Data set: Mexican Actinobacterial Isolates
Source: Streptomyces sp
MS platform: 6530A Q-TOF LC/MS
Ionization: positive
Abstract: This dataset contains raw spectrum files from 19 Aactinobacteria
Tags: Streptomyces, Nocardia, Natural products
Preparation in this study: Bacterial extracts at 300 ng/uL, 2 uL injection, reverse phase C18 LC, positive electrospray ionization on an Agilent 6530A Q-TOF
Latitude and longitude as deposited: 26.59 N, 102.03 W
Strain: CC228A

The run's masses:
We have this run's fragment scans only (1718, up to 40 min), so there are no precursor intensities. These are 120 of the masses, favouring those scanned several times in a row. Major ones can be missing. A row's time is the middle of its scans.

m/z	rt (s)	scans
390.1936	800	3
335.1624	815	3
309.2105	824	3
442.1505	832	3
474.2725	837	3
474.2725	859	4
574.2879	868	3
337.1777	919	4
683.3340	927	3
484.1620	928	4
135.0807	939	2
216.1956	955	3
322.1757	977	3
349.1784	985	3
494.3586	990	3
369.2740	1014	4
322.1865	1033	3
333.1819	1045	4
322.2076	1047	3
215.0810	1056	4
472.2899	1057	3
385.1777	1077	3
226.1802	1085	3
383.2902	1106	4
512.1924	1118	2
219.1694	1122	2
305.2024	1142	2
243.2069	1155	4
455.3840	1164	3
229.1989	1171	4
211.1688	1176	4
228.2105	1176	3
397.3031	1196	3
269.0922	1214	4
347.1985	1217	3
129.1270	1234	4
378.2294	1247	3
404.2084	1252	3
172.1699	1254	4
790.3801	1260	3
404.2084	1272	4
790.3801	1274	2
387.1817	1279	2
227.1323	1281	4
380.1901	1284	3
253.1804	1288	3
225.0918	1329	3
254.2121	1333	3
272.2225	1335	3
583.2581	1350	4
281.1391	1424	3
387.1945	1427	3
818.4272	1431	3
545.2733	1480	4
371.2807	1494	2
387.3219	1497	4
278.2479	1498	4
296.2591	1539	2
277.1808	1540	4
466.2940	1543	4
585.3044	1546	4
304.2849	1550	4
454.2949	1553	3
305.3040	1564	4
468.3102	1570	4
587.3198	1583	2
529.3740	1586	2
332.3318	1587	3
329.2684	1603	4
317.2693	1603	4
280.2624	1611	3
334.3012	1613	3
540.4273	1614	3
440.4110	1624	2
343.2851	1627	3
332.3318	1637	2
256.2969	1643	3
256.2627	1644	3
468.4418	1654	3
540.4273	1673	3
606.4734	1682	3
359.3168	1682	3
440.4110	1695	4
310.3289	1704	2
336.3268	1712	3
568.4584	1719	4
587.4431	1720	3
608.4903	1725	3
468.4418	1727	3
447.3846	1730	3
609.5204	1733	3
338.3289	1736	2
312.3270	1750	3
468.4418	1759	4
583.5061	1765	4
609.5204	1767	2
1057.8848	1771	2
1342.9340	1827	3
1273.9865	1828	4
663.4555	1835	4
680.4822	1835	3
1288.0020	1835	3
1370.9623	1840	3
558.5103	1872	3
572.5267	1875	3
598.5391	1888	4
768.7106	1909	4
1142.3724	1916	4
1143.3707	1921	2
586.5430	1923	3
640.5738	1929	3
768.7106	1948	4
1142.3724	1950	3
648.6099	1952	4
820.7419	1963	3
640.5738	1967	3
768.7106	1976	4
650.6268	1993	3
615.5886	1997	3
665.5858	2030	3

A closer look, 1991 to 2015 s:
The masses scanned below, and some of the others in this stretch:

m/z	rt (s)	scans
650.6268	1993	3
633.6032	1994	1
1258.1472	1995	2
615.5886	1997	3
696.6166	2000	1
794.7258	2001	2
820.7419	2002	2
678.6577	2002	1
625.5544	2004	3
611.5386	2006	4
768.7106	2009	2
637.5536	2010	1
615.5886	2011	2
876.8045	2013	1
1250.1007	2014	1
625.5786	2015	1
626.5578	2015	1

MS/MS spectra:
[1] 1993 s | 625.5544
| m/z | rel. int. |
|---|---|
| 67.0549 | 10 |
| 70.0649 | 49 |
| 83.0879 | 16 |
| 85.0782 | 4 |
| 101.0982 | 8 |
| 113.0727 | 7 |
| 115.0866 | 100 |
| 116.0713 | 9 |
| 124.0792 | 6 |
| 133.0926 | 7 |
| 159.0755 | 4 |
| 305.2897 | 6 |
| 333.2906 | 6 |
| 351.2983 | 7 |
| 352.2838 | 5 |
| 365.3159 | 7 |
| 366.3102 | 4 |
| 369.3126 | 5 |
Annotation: C37H73N2O5+; most likely C37H72N2O5 as [M+H]+. No structure assigned. Estimated probability 0.92. Likely class: Carboxylic acids and derivatives.
Annotated peaks: m/z 67.0549 C5H7+; m/z 70.0649 C4H8N+; m/z 113.0727 C5H9N2O+; m/z 115.0866 C5H11N2O+; m/z 116.0713 C5H10NO2+; m/z 159.0755 C6H11N2O3+; m/z 333.2906 C21H37N2O+; m/z 351.2983 C21H39N2O2+; m/z 352.2838 C21H38NO3+; m/z 365.3159 C22H41N2O2+; m/z 369.3126 C21H41N2O3+
Chance of each structure for C37H72N2O5 [M+H]+: 16% CCCCCCCCCCCCCCCC(=O)OC(CCCCCCCCCCCCC)CC(=O)NC(CCCN)C(=O)O; 12% CCCCCCCCCCCCCCCC(=O)OC(CCCCCCCC)CCCCCCC(=O)NC(CCCN)C(=O)O; 72% none of these

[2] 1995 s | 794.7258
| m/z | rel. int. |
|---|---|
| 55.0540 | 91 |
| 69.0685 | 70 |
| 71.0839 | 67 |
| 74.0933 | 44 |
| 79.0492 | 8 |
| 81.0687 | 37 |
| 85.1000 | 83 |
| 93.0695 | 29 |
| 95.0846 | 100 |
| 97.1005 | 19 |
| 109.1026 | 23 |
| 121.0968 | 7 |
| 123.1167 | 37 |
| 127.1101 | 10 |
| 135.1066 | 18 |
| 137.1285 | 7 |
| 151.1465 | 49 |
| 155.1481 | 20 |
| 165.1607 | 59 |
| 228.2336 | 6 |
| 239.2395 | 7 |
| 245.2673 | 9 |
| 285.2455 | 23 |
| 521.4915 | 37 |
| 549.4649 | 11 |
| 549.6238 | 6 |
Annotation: Tentative composition C49H96NO6+. Estimated probability 0.75. Likely class: Glycerolipids.
Annotated peaks: m/z 55.0540 C4H7+; m/z 69.0685 C5H9+; m/z 71.0839 C5H11+; m/z 81.0687 C6H9+; m/z 85.1000 C6H13+; m/z 93.0695 C7H9+; m/z 95.0846 C7H11+; m/z 97.1005 C7H13+; m/z 109.1026 C8H13+; m/z 123.1167 C9H15+; m/z 127.1101 C8H15O+; m/z 151.1465 C11H19+; m/z 228.2336 C14H30NO+; m/z 239.2395 C16H31O+; m/z 521.4915 C34H65O3+

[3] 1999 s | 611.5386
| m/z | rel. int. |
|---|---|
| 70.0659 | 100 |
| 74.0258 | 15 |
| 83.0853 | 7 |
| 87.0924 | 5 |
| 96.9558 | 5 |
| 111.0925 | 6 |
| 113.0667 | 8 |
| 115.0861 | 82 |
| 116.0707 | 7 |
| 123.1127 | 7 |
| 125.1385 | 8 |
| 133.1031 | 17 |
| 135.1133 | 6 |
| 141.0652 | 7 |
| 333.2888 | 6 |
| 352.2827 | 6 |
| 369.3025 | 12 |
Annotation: Tentative composition C36H71N2O5+. Estimated probability 0.69.
Annotated peaks: m/z 70.0659 C4H8N+; m/z 83.0853 C6H11+; m/z 87.0924 C4H11N2+; m/z 111.0925 C6H11N2+; m/z 115.0861 C5H11N2O+; m/z 116.0707 C5H10NO2+; m/z 133.1031 C10H13+; m/z 135.1133 C5H15N2O2+; m/z 141.0652 C6H9N2O2+; m/z 333.2888 C21H37N2O+; m/z 352.2827 C21H38NO3+; m/z 369.3025 C22H41O4+

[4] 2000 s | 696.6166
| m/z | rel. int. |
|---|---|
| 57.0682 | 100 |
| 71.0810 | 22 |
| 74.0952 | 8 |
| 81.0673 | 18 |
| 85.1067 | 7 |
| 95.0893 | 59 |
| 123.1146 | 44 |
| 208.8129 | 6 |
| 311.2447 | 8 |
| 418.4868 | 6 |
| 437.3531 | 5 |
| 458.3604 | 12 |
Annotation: Tentative composition C42H82NO6+. Much of the strong signal is not assigned to this ion.

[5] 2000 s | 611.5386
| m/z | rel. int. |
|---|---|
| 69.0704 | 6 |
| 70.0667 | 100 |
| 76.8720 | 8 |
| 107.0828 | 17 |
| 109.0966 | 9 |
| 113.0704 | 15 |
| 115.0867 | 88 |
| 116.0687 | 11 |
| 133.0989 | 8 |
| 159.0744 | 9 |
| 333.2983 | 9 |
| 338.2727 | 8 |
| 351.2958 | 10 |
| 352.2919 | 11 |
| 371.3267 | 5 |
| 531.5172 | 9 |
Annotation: C36H71N2O5+; most likely C36H70N2O5 as [M+H]+. No structure assigned. Estimated probability 0.94. Likely class: Carboxylic acids and derivatives.
Annotated peaks: m/z 69.0704 C5H9+; m/z 70.0667 C4H8N+; m/z 107.0828 C3H11N2O2+; m/z 113.0704 C5H9N2O+; m/z 115.0867 C5H11N2O+; m/z 133.0989 C5H13N2O2+; m/z 333.2983 C19H41O4+; m/z 338.2727 C20H36NO3+; m/z 371.3267 C21H43N2O3+
Chance of each structure for C36H70N2O5 [M+H]+: 9% CCCCCCCCCCCCCCCC(=O)OC(CCCCCCC)CCCCCCC(=O)NC(CCCN)C(=O)O; 6% CCCCCCCCCCCCCCCC(=O)OC(CCCCCCCCCCCC)CC(=O)NC(CCCN)C(=O)O (in silico); 85% none of these

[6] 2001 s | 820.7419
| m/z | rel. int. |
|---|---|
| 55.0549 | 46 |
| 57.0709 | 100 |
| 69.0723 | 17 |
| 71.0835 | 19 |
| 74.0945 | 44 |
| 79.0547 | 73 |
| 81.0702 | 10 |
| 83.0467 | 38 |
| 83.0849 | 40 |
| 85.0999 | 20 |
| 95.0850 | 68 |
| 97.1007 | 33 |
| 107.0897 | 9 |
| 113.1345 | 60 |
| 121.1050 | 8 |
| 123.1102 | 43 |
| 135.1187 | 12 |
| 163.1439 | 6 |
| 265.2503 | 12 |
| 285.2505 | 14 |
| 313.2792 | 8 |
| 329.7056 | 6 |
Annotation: Tentative composition C51H98NO6+.
Annotated peaks: m/z 55.0549 C4H7+; m/z 57.0709 C4H9+; m/z 79.0547 C6H7+; m/z 81.0702 C6H9+; m/z 83.0849 C6H11+; m/z 85.0999 C6H13+; m/z 95.0850 C7H11+; m/z 97.1007 C7H13+; m/z 135.1187 C10H15+; m/z 265.2503 C18H33O+

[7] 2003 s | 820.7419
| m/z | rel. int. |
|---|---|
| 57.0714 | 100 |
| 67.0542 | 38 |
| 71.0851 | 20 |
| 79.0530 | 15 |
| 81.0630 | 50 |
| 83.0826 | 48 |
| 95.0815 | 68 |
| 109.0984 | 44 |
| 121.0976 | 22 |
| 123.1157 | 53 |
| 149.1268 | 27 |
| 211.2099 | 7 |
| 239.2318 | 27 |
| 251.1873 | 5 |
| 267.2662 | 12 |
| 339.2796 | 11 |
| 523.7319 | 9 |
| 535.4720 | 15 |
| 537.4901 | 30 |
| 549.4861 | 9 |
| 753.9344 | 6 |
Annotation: C51H98NO6+; most likely C51H94O6 as [M+NH4]+. No structure assigned. Estimated probability 0.82.
Annotated peaks: m/z 57.0714 C4H9+; m/z 67.0542 C5H7+; m/z 71.0851 C5H11+; m/z 79.0530 C6H7+; m/z 123.1157 C9H15+; m/z 251.1873 C12H27O5+; m/z 267.2662 C18H35O+; m/z 535.4720 C34H63O4+; m/z 537.4901 C34H65O4+; m/z 549.4861 C35H65O4+

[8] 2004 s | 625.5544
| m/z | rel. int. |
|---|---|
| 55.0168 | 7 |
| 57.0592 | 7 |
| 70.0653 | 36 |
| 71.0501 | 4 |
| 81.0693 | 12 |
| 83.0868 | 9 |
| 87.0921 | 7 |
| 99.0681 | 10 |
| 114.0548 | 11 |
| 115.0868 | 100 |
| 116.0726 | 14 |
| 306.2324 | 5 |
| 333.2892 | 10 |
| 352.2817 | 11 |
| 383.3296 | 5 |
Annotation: C37H73N2O5+; most likely C37H72N2O5 as [M+H]+. No structure assigned. Estimated probability 0.92. Likely class: Carboxylic acids and derivatives.
Annotated peaks: m/z 55.0168 C3H3O+; m/z 70.0653 C4H8N+; m/z 71.0501 C4H7O+; m/z 81.0693 C6H9+; m/z 83.0868 C6H11+; m/z 87.0921 C4H11N2+; m/z 114.0548 C5H8NO2+; m/z 115.0868 C5H11N2O+; m/z 333.2892 C21H37N2O+; m/z 352.2817 C21H38NO3+; m/z 383.3296 C22H43N2O3+
Chance of each structure for C37H72N2O5 [M+H]+: 13% Ornithine-containing lipid, CC(C)CCCCCCCCCCCC(=O)OC(CCCCCCCCCCCC(C)C)CC(=O)NC(CCCN)C(=O)O; 87% none of these

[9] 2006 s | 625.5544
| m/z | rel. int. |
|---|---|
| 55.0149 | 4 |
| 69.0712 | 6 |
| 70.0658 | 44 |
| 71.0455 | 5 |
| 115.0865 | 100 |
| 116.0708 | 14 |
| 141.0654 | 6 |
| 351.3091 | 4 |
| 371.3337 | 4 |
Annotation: C37H73N2O5+; most likely C37H72N2O5 as [M+H]+. No structure assigned. Estimated probability 0.95. Likely class: Carboxylic acids and derivatives.
Annotated peaks: m/z 69.0712 C5H9+; m/z 70.0658 C4H8N+; m/z 115.0865 C5H11N2O+; m/z 116.0708 C5H10NO2+; m/z 141.0654 C6H9N2O2+
Chance of each structure for C37H72N2O5 [M+H]+: 13% Ornithine-containing lipid, CC(C)CCCCCCCCCCCC(=O)OC(CCCCCCCCCCCC(C)C)CC(=O)NC(CCCN)C(=O)O; 87% none of these

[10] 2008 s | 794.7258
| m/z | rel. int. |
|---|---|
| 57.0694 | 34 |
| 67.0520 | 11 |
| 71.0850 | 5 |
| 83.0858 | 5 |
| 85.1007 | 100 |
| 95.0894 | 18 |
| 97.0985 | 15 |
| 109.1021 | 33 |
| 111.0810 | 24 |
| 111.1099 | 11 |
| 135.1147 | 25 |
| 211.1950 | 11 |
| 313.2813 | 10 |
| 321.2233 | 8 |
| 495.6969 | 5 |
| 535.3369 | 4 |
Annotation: Tentative composition C49H96NO6+.
Annotated peaks: m/z 57.0694 C4H9+; m/z 71.0850 C5H11+; m/z 83.0858 C6H11+; m/z 85.1007 C6H13+; m/z 109.1021 C8H13+; m/z 111.0810 C7H11O+; m/z 321.2233 C23H29O+

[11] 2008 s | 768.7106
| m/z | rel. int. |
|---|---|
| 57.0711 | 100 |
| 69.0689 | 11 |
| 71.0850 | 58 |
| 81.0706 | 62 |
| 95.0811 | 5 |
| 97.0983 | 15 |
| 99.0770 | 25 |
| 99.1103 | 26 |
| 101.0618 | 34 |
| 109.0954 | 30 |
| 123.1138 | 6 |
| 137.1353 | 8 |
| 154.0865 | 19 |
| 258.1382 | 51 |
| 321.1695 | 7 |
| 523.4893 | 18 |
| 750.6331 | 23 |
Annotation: Tentative composition C47H94NO6+.
Annotated peaks: m/z 57.0711 C4H9+; m/z 69.0689 C5H9+; m/z 71.0850 C5H11+; m/z 81.0706 C6H9+; m/z 154.0865 C8H12NO2+

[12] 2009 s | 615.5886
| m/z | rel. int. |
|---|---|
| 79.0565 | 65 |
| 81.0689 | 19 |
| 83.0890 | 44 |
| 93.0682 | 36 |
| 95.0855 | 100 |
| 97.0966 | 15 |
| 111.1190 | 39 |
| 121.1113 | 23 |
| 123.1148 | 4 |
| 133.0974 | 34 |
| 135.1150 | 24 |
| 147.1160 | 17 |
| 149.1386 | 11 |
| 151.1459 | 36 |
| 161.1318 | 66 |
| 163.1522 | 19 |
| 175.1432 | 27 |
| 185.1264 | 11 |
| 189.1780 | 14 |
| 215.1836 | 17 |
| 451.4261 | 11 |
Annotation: A weak lead: CE 18:1, C45H78O2, [M+H-2H2O]+. Much of the strong signal is not assigned to this ion.

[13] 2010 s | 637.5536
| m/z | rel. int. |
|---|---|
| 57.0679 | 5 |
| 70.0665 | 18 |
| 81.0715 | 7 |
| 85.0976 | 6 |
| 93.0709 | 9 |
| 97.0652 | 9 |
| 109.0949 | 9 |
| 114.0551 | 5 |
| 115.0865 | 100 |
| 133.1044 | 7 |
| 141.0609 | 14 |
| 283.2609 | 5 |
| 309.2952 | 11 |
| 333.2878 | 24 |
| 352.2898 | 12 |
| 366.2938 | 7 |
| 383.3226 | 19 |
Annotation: Tentative composition C38H73N2O5+. Estimated probability 0.60. Likely class: Carboxylic acids and derivatives.
Annotated peaks: m/z 70.0665 C4H8N+; m/z 81.0715 C6H9+; m/z 93.0709 C7H9+; m/z 97.0652 C6H9O+; m/z 114.0551 C5H8NO2+; m/z 115.0865 C5H11N2O+; m/z 283.2609 C18H35O2+

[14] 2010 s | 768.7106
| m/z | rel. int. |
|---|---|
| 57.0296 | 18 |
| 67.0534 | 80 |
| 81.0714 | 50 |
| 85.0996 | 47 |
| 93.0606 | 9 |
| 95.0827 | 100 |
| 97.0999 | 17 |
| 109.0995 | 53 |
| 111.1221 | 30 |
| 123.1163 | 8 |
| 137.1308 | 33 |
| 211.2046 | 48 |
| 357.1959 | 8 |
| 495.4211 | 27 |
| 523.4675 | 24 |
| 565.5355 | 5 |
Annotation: Tentative composition C47H94NO6+. Estimated probability 0.88.
Annotated peaks: m/z 67.0534 C5H7+; m/z 81.0714 C6H9+; m/z 85.0996 C6H13+; m/z 97.0999 C7H13+; m/z 109.0995 C8H13+; m/z 123.1163 C9H15+; m/z 137.1308 C10H17+; m/z 211.2046 C14H27O+; m/z 523.4675 C33H63O4+

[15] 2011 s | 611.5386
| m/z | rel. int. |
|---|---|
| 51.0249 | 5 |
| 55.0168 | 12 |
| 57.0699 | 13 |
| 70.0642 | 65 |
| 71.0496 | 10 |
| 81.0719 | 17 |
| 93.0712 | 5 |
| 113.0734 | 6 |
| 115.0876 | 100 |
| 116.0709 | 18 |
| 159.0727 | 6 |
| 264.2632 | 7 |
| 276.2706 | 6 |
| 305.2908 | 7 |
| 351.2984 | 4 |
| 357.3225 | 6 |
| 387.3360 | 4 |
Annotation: Tentative composition C36H71N2O5+. Estimated probability 0.69.
Annotated peaks: m/z 51.0249 C4H3+; m/z 55.0168 C3H3O+; m/z 57.0699 C4H9+; m/z 70.0642 C4H8N+; m/z 71.0496 C4H7O+; m/z 81.0719 C6H9+; m/z 93.0712 C7H9+; m/z 115.0876 C5H11N2O+; m/z 116.0709 C5H10NO2+; m/z 276.2706 C19H34N+; m/z 351.2984 C21H39N2O2+

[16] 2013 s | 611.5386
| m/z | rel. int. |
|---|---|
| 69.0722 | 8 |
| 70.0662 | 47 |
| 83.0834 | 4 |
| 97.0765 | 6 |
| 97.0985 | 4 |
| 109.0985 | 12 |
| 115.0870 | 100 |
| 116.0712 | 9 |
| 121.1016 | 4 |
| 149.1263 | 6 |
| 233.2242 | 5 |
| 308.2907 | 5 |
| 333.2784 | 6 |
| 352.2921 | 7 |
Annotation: C36H71N2O5+; most likely C36H70N2O5 as [M+H]+. No structure assigned. Estimated probability 0.94. Likely class: Carboxylic acids and derivatives.
Annotated peaks: m/z 70.0662 C4H8N+; m/z 97.0765 C5H9N2+; m/z 115.0870 C5H11N2O+; m/z 116.0712 C5H10NO2+; m/z 121.1016 C9H13+
Chance of each structure for C36H70N2O5 [M+H]+: 9% CCCCCCCCCCCCCCCC(=O)OC(CCCCCCC)CCCCCCC(=O)NC(CCCN)C(=O)O; 6% CCCCCCCCCCCCCCCC(=O)OC(CCCCCCCCCCCC)CC(=O)NC(CCCN)C(=O)O (in silico); 85% none of these

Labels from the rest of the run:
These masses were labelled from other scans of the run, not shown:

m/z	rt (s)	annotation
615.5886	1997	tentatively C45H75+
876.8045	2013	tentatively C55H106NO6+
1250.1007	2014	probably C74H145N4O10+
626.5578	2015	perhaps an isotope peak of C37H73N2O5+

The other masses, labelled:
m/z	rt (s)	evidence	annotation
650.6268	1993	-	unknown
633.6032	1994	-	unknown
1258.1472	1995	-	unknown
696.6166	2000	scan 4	tentatively C42H82NO6+ (the spectrum may be mixed)
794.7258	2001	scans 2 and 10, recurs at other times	tentatively C49H96NO6+ (perhaps background, or a peak's tail)
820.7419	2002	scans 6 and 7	probably C51H94O6 [M+NH4]+
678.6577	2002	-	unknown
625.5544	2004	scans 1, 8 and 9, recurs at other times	probably C37H72N2O5 [M+H]+ (perhaps background, or a peak's tail)
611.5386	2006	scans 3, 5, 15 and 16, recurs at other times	probably C36H70N2O5 [M+H]+ (perhaps background, or a peak's tail)
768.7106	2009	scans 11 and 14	tentatively C47H94NO6+
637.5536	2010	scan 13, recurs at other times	tentatively C38H73N2O5+ (perhaps background, or a peak's tail)
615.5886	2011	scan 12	tentatively CE 18:1, C45H78O2 [M+H-2H2O]+ (the spectrum may be mixed)
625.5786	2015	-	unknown